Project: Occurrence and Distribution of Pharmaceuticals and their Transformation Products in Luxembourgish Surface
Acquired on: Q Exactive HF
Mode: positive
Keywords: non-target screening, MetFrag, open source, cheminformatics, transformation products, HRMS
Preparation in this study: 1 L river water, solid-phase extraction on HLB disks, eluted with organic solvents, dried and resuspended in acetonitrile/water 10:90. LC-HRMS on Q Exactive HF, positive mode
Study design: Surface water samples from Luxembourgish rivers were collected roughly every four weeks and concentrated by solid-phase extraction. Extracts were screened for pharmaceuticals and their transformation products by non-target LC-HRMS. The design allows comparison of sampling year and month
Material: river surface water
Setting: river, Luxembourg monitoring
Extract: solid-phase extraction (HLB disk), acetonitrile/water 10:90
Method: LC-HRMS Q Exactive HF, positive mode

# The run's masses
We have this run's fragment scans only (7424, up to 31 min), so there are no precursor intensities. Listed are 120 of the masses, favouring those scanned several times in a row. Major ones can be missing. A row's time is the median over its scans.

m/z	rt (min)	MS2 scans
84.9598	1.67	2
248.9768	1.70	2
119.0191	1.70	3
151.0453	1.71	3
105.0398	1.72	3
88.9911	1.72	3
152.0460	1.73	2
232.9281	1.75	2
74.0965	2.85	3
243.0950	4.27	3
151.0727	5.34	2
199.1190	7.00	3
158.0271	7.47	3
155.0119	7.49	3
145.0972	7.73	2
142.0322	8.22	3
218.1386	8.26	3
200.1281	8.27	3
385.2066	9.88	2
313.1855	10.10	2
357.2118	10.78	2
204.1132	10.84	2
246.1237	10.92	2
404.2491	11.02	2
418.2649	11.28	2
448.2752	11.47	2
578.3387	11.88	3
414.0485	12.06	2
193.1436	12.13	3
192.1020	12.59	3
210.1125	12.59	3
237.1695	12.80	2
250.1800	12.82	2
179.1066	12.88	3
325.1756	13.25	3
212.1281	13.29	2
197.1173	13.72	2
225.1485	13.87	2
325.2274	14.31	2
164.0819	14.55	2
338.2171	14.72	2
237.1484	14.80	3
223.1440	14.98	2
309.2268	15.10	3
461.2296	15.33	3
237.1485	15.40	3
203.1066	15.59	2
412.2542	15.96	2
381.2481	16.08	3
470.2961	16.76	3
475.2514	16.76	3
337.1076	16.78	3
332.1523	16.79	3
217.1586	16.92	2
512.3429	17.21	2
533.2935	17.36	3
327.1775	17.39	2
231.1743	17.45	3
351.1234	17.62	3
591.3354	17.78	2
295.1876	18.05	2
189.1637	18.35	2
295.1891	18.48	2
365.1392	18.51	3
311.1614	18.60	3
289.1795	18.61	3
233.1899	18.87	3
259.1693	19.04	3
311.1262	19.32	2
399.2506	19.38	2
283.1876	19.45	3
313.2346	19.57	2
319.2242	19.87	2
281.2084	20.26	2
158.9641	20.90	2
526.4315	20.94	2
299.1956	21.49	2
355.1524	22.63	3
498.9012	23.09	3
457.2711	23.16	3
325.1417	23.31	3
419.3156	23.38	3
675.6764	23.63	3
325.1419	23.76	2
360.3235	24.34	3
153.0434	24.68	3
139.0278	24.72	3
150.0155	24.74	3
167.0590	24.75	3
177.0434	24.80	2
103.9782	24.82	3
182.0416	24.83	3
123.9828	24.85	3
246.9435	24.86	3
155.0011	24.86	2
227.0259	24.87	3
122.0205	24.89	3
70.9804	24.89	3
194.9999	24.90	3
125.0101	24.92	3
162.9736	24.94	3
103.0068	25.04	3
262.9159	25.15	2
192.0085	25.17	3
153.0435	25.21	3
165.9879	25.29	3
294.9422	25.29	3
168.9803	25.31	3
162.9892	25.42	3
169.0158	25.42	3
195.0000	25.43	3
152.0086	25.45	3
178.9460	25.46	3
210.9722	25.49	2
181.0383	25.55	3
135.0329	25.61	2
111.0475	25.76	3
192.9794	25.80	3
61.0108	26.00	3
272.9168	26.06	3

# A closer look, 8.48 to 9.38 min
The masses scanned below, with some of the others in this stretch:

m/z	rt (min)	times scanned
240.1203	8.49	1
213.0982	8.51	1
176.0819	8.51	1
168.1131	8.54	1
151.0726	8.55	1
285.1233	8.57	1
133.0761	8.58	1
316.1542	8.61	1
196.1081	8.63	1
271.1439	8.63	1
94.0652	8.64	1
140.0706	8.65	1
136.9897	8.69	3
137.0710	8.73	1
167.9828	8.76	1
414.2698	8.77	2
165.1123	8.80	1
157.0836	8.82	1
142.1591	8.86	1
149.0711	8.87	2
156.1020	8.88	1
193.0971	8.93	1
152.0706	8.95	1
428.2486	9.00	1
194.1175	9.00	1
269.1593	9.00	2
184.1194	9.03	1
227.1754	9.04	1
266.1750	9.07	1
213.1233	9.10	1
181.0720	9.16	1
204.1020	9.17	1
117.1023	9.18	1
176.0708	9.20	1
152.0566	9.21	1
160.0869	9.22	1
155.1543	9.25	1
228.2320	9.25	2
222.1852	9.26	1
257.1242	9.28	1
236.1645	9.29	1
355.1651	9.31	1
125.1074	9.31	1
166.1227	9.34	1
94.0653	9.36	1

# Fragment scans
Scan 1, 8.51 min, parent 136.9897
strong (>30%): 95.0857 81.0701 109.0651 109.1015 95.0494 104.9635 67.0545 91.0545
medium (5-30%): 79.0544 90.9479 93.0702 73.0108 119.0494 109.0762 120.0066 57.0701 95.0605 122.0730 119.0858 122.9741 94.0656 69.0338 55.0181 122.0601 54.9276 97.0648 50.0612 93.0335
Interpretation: Reads as iron adduct ion (FeC2H9O3+). This scan alone may not settle the call.

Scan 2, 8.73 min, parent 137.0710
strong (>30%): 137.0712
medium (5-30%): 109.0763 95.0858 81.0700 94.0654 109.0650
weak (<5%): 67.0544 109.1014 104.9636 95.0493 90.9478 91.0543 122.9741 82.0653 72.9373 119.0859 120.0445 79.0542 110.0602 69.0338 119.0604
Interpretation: The ion is C7H9N2O+.
Peak formulas, by exact mass:
  137.0712 = precursor
  120.0445 = C7H6NO+ (NH3 lost)
  110.0602 = C6H8NO+ (HCN lost)
  109.0763 = C6H9N2+ (CO lost)
  95.0493 = C6H7O+ (CH2N2 lost)
  94.0654 = C6H8N+ (HNCO lost)
  82.0653 = C5H8N+ (C2HNO lost)
  81.0700 = C6H9+ (CN2O lost)
  79.0542 = C6H7+ (CH2N2O lost)
  67.0544 = C5H7+ (C2H2N2O lost)

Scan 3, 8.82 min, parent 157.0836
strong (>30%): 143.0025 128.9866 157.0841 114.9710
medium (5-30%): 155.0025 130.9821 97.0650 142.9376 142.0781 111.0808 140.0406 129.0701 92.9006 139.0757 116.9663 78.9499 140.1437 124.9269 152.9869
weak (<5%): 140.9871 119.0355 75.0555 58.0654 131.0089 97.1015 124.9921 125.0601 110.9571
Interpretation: No confident formula. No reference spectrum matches.

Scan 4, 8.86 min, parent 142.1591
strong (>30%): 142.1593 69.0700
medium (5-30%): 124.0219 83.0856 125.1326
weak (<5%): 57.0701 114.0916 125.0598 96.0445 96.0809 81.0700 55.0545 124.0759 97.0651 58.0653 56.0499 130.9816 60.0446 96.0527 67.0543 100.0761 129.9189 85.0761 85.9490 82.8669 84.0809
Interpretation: The ion is C9H20N+.
Peak formulas, by exact mass:
  142.1593 = precursor
  125.1326 = C9H17+ (NH3 lost)
  83.0856 = C6H11+ (C3H9N lost)
  69.0700 = C5H9+ (C4H11N lost)
  57.0701 = C4H9+ (C5H11N lost)
  55.0545 = C4H7+ (C5H13N lost)

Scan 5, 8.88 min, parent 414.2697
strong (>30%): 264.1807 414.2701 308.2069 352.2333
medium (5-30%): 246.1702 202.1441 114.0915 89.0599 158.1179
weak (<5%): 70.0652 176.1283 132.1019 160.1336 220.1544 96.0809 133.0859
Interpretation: Ion C18H40NO9+, likely [M+H]+ of C18H39NO9; structure open.
Peak formulas, by exact mass:
  414.2701 = precursor
  352.2333 = C16H34NO7+ (C2H6O2 lost)
  308.2069 = C14H30NO6+ (C4H10O3 lost)
  264.1807 = C12H26NO5+ (C6H14O4 lost)
  202.1441 = C10H20NO3+
  158.1179 = C8H16NO2+
  114.0915 = C6H12NO+
  89.0599 = C4H9O2+

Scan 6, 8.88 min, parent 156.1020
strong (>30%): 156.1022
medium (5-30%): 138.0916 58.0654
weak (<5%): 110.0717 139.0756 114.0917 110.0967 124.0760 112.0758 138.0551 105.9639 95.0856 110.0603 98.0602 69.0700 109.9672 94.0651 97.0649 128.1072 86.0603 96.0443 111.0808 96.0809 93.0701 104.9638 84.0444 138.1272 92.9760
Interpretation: The ion is C8H14NO2+.
Peak formulas, by exact mass:
  156.1022 = precursor
  139.0756 = C8H11O2+ (NH3 lost)
  138.0916 = C8H12NO+ (H2O lost)
  128.1072 = C7H14NO+ (CO lost)
  124.0760 = C7H10NO+ (CH4O lost)
  114.0917 = C6H12NO+ (C2H2O lost)
  112.0758 = C6H10NO+ (C2H4O lost)
  111.0808 = C7H11O+ (CH3NO lost)
  110.0967 = C7H12N+ (CH2O2 lost)
  110.0603 = C6H8NO+ (C2H6O lost)
  98.0602 = C5H8NO+ (C3H6O lost)
  97.0649 = C6H9O+ (C2H5NO lost)
  96.0809 = C6H10N+ (C2H4O2 lost)
  96.0443 = C5H6NO+ (C3H8O lost)
  95.0856 = C7H11+ (CH3NO2 lost)
  94.0651 = C6H8N+ (C2H6O2 lost)
  93.0701 = C7H9+ (CH5NO2 lost)
  86.0603 = C4H8NO+ (C4H6O lost)
  84.0444 = C4H6NO+ (C4H8O lost)
  69.0700 = C5H9+ (C3H5NO2 lost)
  58.0654 = C3H8N+ (C5H6O2 lost)

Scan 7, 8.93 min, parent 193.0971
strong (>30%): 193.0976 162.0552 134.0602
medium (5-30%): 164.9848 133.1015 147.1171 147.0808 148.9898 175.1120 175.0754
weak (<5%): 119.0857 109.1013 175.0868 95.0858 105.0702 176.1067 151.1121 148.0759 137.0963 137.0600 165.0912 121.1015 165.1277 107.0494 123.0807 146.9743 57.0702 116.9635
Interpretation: Ion C10H13N2O2+, likely [M+H]+ of C10H12N2O2; structure open.
Peak formulas, by exact mass:
  193.0976 = precursor
  175.0868 = C10H11N2O+ (H2O lost)
  162.0552 = C9H8NO2+ (CH5N lost)
  134.0602 = C8H8NO+ (C2H5NO lost)
  119.0857 = C9H11+ (CH2N2O2 lost)
  109.1013 = C8H13+ (C2N2O2 lost)
  95.0858 = C7H11+ (C3H2N2O2 lost)

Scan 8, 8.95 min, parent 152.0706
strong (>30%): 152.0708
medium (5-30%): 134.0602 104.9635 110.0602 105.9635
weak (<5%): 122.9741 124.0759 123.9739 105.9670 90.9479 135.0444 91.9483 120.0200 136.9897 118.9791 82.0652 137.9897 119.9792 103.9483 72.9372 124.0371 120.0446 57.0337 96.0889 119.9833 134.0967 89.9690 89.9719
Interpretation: The ion is C8H10NO2+.

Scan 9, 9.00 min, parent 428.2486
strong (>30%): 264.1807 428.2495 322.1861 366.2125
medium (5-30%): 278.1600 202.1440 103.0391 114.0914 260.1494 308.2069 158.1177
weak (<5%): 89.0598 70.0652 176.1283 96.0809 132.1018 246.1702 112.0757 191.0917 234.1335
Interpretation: Ranked ion formulas (unconfirmed): C18H38NO10+, score 0.81. Under C18H38NO10+: peaks explained: 366.2125 C16H32NO8+, 322.1861 C14H28NO7+, 308.2069 C14H30NO6+, 278.1600 C12H24NO6+, 264.1807 C12H26NO5+, 202.1440 C10H20NO3+, 158.1177 C8H16NO2+, 103.0391 C4H7O3+, 89.0598 C4H9O2+. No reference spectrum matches.

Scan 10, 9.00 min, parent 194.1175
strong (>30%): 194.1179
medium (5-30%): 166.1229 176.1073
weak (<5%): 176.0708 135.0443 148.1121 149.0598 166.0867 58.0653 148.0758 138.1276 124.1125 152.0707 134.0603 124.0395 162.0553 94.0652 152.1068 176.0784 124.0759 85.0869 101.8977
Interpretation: Ion C11H16NO2+, likely [M+H]+ of C11H15NO2; structure open.
Peak formulas, by exact mass:
  194.1179 = precursor
  176.1073 = C11H14NO+ (H2O lost)
  166.1229 = C10H16NO+ (CO lost)
  166.0867 = C9H12NO2+ (C2H4 lost)
  152.0707 = C8H10NO2+ (C3H6 lost)
  149.0598 = C9H9O2+ (C2H7N lost)
  148.1121 = C10H14N+ (CH2O2 lost)
  148.0758 = C9H10NO+ (C2H6O lost)
  138.1276 = C9H16N+ (C2O2 lost)
  135.0443 = C8H7O2+ (C3H9N lost)
  134.0603 = C8H8NO+ (C3H8O lost)
  124.1125 = C8H14N+ (C3H2O2 lost)
  124.0395 = C6H6NO2+ (C5H10 lost)
  58.0653 = C3H8N+ (C8H8O2 lost)

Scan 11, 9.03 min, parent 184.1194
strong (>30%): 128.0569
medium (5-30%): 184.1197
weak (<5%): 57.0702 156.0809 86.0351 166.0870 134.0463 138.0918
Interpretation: Ion C7H14N5O+, likely [M+H]+ of C7H13N5O; structure open. Likely class: Triazines.
Chance of each structure for C7H13N5O [M+H]+:
  30% Terbutylazine-desethyl-2-hydroxy, CC(C)(C)Nc1nc(N)nc(O)n1
  70% something else

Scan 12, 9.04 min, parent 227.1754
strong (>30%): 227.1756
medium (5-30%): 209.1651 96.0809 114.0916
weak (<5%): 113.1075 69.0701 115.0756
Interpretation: The ion is C12H23N2O2+.
Peak formulas, by exact mass:
  227.1756 = precursor
  209.1651 = C12H21N2O+ (H2O lost)
  115.0756 = C6H11O2+ (C6H12N2 lost)
  114.0916 = C6H12NO+ (C6H11NO lost)
  113.1075 = C6H13N2+ (C6H10O2 lost)
  96.0809 = C6H10N+ (C6H13NO2 lost)
  69.0701 = C5H9+ (C7H14N2O2 lost)

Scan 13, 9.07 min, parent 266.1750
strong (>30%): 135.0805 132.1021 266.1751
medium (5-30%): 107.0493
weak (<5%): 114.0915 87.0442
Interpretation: The ion is C15H24NO3+.
Peak formulas, by exact mass:
  266.1751 = precursor
  135.0805 = C9H11O+ (C6H13NO2 lost)
  132.1021 = C6H14NO2+ (C9H10O lost)
  107.0493 = C7H7O+ (C8H17NO2 lost)

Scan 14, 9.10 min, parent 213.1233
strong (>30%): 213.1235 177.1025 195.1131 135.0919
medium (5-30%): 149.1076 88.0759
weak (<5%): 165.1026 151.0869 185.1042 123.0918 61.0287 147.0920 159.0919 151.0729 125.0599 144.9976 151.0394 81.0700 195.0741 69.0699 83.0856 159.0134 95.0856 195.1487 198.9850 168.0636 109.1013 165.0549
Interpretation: Ion C10H17N2O3+, likely [M+H]+ of C10H16N2O3; structure open. Likely class: Diazines.
Peak formulas, by exact mass:
  213.1235 = precursor
  195.1131 = C10H15N2O2+ (H2O lost)
  177.1025 = C10H13N2O+ (2 H2O lost)
  165.1026 = C9H13N2O+ (CH4O2 lost)
  151.0869 = C8H11N2O+ (C2H6O2 lost)
  149.1076 = C9H13N2+ (CH2O2 + H2O lost)
  147.0920 = C9H11N2+
  135.0919 = C8H11N2+ (C2H6O3 lost)
  123.0918 = C7H11N2+ (C3H6O3 lost)
  88.0759 = C4H10NO+ (C6H7NO2 lost)
  61.0287 = C2H5O2+ (C8H12N2O lost)
Chance of each structure for C10H16N2O3 [M+H]+:
  8% Cc1cnc(C)c(CC(O)C(O)CO)n1 (in silico)
  7% 4-(5,6-dimethylpyrazin-2-yl)butane-1,2,3-triol, Cc1ncc(CC(O)C(O)CO)nc1C
  4% Cc1cnc(CC(O)C(O)CO)c(C)n1 (in silico)
  81% something else

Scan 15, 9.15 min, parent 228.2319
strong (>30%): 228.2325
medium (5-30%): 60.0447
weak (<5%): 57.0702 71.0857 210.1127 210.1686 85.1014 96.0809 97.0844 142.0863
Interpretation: Ion C14H30NO+, likely [M+H]+ of C14H29NO; structure open.
Peak formulas, by exact mass:
  228.2325 = precursor
  96.0809 = C6H10N+
  85.1014 = C6H13+ (C8H17NO lost)
  71.0857 = C5H11+ (C9H19NO lost)
  60.0447 = C2H6NO+ (C12H24 lost)
  57.0702 = C4H9+ (C10H21NO lost)
Chance of each structure for C14H29NO [M+H]+:
  29% N-dodecylacetamide, CCCCCCCCCCCCNC(C)=O
  71% something else

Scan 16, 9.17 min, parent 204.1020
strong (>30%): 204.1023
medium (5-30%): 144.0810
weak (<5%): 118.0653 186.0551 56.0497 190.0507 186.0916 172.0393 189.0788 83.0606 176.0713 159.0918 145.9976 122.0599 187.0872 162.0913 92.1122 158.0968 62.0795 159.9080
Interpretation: The ion is C12H14NO2+.
Peak formulas, by exact mass:
  204.1023 = precursor
  189.0788 = C11H11NO2+•
  186.0916 = C12H12NO+ (H2O lost)
  176.0713 = C10H10NO2+ (C2H4 lost)
  162.0913 = C10H12NO+ (C2H2O lost)
  158.0968 = C11H12N+ (CH2O2 lost)
  144.0810 = C10H10N+ (C2H4O2 lost)
  122.0599 = C7H8NO+ (C5H6O lost)
  118.0653 = C8H8N+ (C4H6O2 lost)
  56.0497 = C3H6N+ (C9H8O2 lost)

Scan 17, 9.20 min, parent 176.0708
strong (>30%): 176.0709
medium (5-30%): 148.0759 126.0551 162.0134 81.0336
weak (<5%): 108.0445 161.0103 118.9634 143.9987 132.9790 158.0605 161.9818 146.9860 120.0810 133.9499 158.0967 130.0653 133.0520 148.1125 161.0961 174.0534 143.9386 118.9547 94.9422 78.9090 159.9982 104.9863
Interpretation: The ion is C10H10NO2+.
Peak formulas, by exact mass:
  176.0709 = precursor
  158.0605 = C10H8NO+ (H2O lost)
  148.0759 = C9H10NO+ (CO lost)
  130.0653 = C9H8N+ (CH2O2 lost)
  126.0551 = C6H8NO2+ (C4H2 lost)
  120.0810 = C8H10N+ (C2O2 lost)
  108.0445 = C6H6NO+ (C4H4O lost)
  81.0336 = C5H5O+ (C5H5NO lost)

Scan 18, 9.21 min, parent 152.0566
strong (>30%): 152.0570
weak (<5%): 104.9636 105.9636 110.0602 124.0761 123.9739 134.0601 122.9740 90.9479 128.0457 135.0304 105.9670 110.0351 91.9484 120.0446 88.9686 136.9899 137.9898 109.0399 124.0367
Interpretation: Best ion formula, uncertain: C5H6N5O+. This scan alone may not settle the call.

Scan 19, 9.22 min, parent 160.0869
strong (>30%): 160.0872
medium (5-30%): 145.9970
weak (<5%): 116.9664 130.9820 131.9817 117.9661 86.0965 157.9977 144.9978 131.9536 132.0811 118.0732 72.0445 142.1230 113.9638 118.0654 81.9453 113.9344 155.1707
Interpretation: Low-mass fragments fit 132.0811 C9H10N+, 118.0654 C8H8N+. No confident formula. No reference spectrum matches.

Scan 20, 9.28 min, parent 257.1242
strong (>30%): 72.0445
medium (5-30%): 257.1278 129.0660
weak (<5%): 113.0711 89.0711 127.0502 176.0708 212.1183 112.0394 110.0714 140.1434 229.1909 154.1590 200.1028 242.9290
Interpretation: The ion is C10H17N4O4+.
Peak formulas, by exact mass:
  257.1278 = precursor
  129.0660 = C5H9N2O2+ (C5H8N2O2 lost)
  72.0445 = C3H6NO+ (C7H11N3O3 lost)

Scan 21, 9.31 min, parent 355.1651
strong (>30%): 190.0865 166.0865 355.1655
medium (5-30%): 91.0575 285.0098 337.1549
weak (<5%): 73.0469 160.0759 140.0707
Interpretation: Ion C20H23N2O4+, likely [M+H]+ of C20H22N2O4; structure open.
Peak formulas, by exact mass:
  355.1655 = precursor
  337.1549 = C20H21N2O3+ (H2O lost)
  190.0865 = C11H12NO2+ (C9H11NO2 lost)
  166.0865 = C9H12NO2+ (C11H11NO2 lost)
Chance of each structure for C20H22N2O4 [M+H]+:
  12% COc1ccc2c(c1)NC(=O)C21CCN2C(=O)C3=C(C)OCCC3CC21
  88% something else

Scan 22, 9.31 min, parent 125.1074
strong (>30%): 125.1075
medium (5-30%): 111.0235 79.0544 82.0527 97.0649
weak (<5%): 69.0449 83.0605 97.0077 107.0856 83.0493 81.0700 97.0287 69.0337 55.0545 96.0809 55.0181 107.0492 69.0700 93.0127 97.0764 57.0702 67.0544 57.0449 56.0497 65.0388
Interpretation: Best ion formula, uncertain: C7H13N2+.

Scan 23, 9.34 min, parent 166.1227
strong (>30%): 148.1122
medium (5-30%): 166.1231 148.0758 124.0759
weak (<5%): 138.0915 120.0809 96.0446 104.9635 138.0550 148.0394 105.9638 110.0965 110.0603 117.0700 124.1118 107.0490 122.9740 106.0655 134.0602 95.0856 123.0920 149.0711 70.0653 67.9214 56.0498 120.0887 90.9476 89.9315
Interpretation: The ion is C10H16NO+.
Peak formulas, by exact mass:
  166.1231 = precursor
  148.1122 = C10H14N+ (H2O lost)
  138.0915 = C8H12NO+ (C2H4 lost)
  124.0759 = C7H10NO+ (C3H6 lost)
  120.0809 = C8H10N+ (C2H6O lost)

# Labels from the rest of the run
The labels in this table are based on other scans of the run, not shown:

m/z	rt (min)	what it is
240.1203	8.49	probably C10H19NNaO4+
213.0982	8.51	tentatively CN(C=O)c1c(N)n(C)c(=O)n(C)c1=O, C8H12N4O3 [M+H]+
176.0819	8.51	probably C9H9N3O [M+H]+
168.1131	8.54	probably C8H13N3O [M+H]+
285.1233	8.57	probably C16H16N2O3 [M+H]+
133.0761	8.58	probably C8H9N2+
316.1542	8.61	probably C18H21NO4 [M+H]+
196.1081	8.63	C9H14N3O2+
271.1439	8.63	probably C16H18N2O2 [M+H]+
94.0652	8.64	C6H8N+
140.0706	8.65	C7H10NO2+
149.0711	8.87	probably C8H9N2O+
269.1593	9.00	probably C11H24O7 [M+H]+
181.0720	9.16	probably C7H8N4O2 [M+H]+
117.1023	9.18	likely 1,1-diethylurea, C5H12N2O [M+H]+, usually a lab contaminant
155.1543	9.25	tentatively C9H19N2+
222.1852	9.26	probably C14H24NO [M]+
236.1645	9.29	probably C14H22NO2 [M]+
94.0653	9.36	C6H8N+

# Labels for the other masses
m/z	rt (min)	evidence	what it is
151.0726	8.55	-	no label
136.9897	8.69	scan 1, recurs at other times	probably an iron adduct ion (perhaps background, or a peak's tail)
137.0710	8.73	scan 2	C7H9N2O+
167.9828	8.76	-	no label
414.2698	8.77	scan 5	probably C18H39NO9 [M+H]+
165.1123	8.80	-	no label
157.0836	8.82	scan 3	no label
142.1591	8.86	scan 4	C9H20N+
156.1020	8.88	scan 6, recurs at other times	C8H14NO2+ (perhaps background, or a peak's tail)
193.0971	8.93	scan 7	probably C10H12N2O2 [M+H]+
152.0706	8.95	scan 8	probably C8H10NO2+
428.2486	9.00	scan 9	no label
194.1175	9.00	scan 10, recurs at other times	probably C11H15NO2 [M+H]+ (perhaps background, or a peak's tail)
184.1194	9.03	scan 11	probably C7H13N5O [M+H]+
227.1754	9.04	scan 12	C12H23N2O2+
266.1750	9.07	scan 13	C15H24NO3+
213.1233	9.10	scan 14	probably C10H16N2O3 [M+H]+
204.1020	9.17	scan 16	C12H14NO2+
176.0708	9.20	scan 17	C10H10NO2+
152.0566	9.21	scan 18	tentatively C5H6N5O+
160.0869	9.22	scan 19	no label
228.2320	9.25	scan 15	probably C14H29NO [M+H]+
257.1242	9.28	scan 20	C10H17N4O4+
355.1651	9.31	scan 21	probably C20H22N2O4 [M+H]+
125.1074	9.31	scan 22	tentatively C7H13N2+
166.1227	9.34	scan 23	C10H16NO+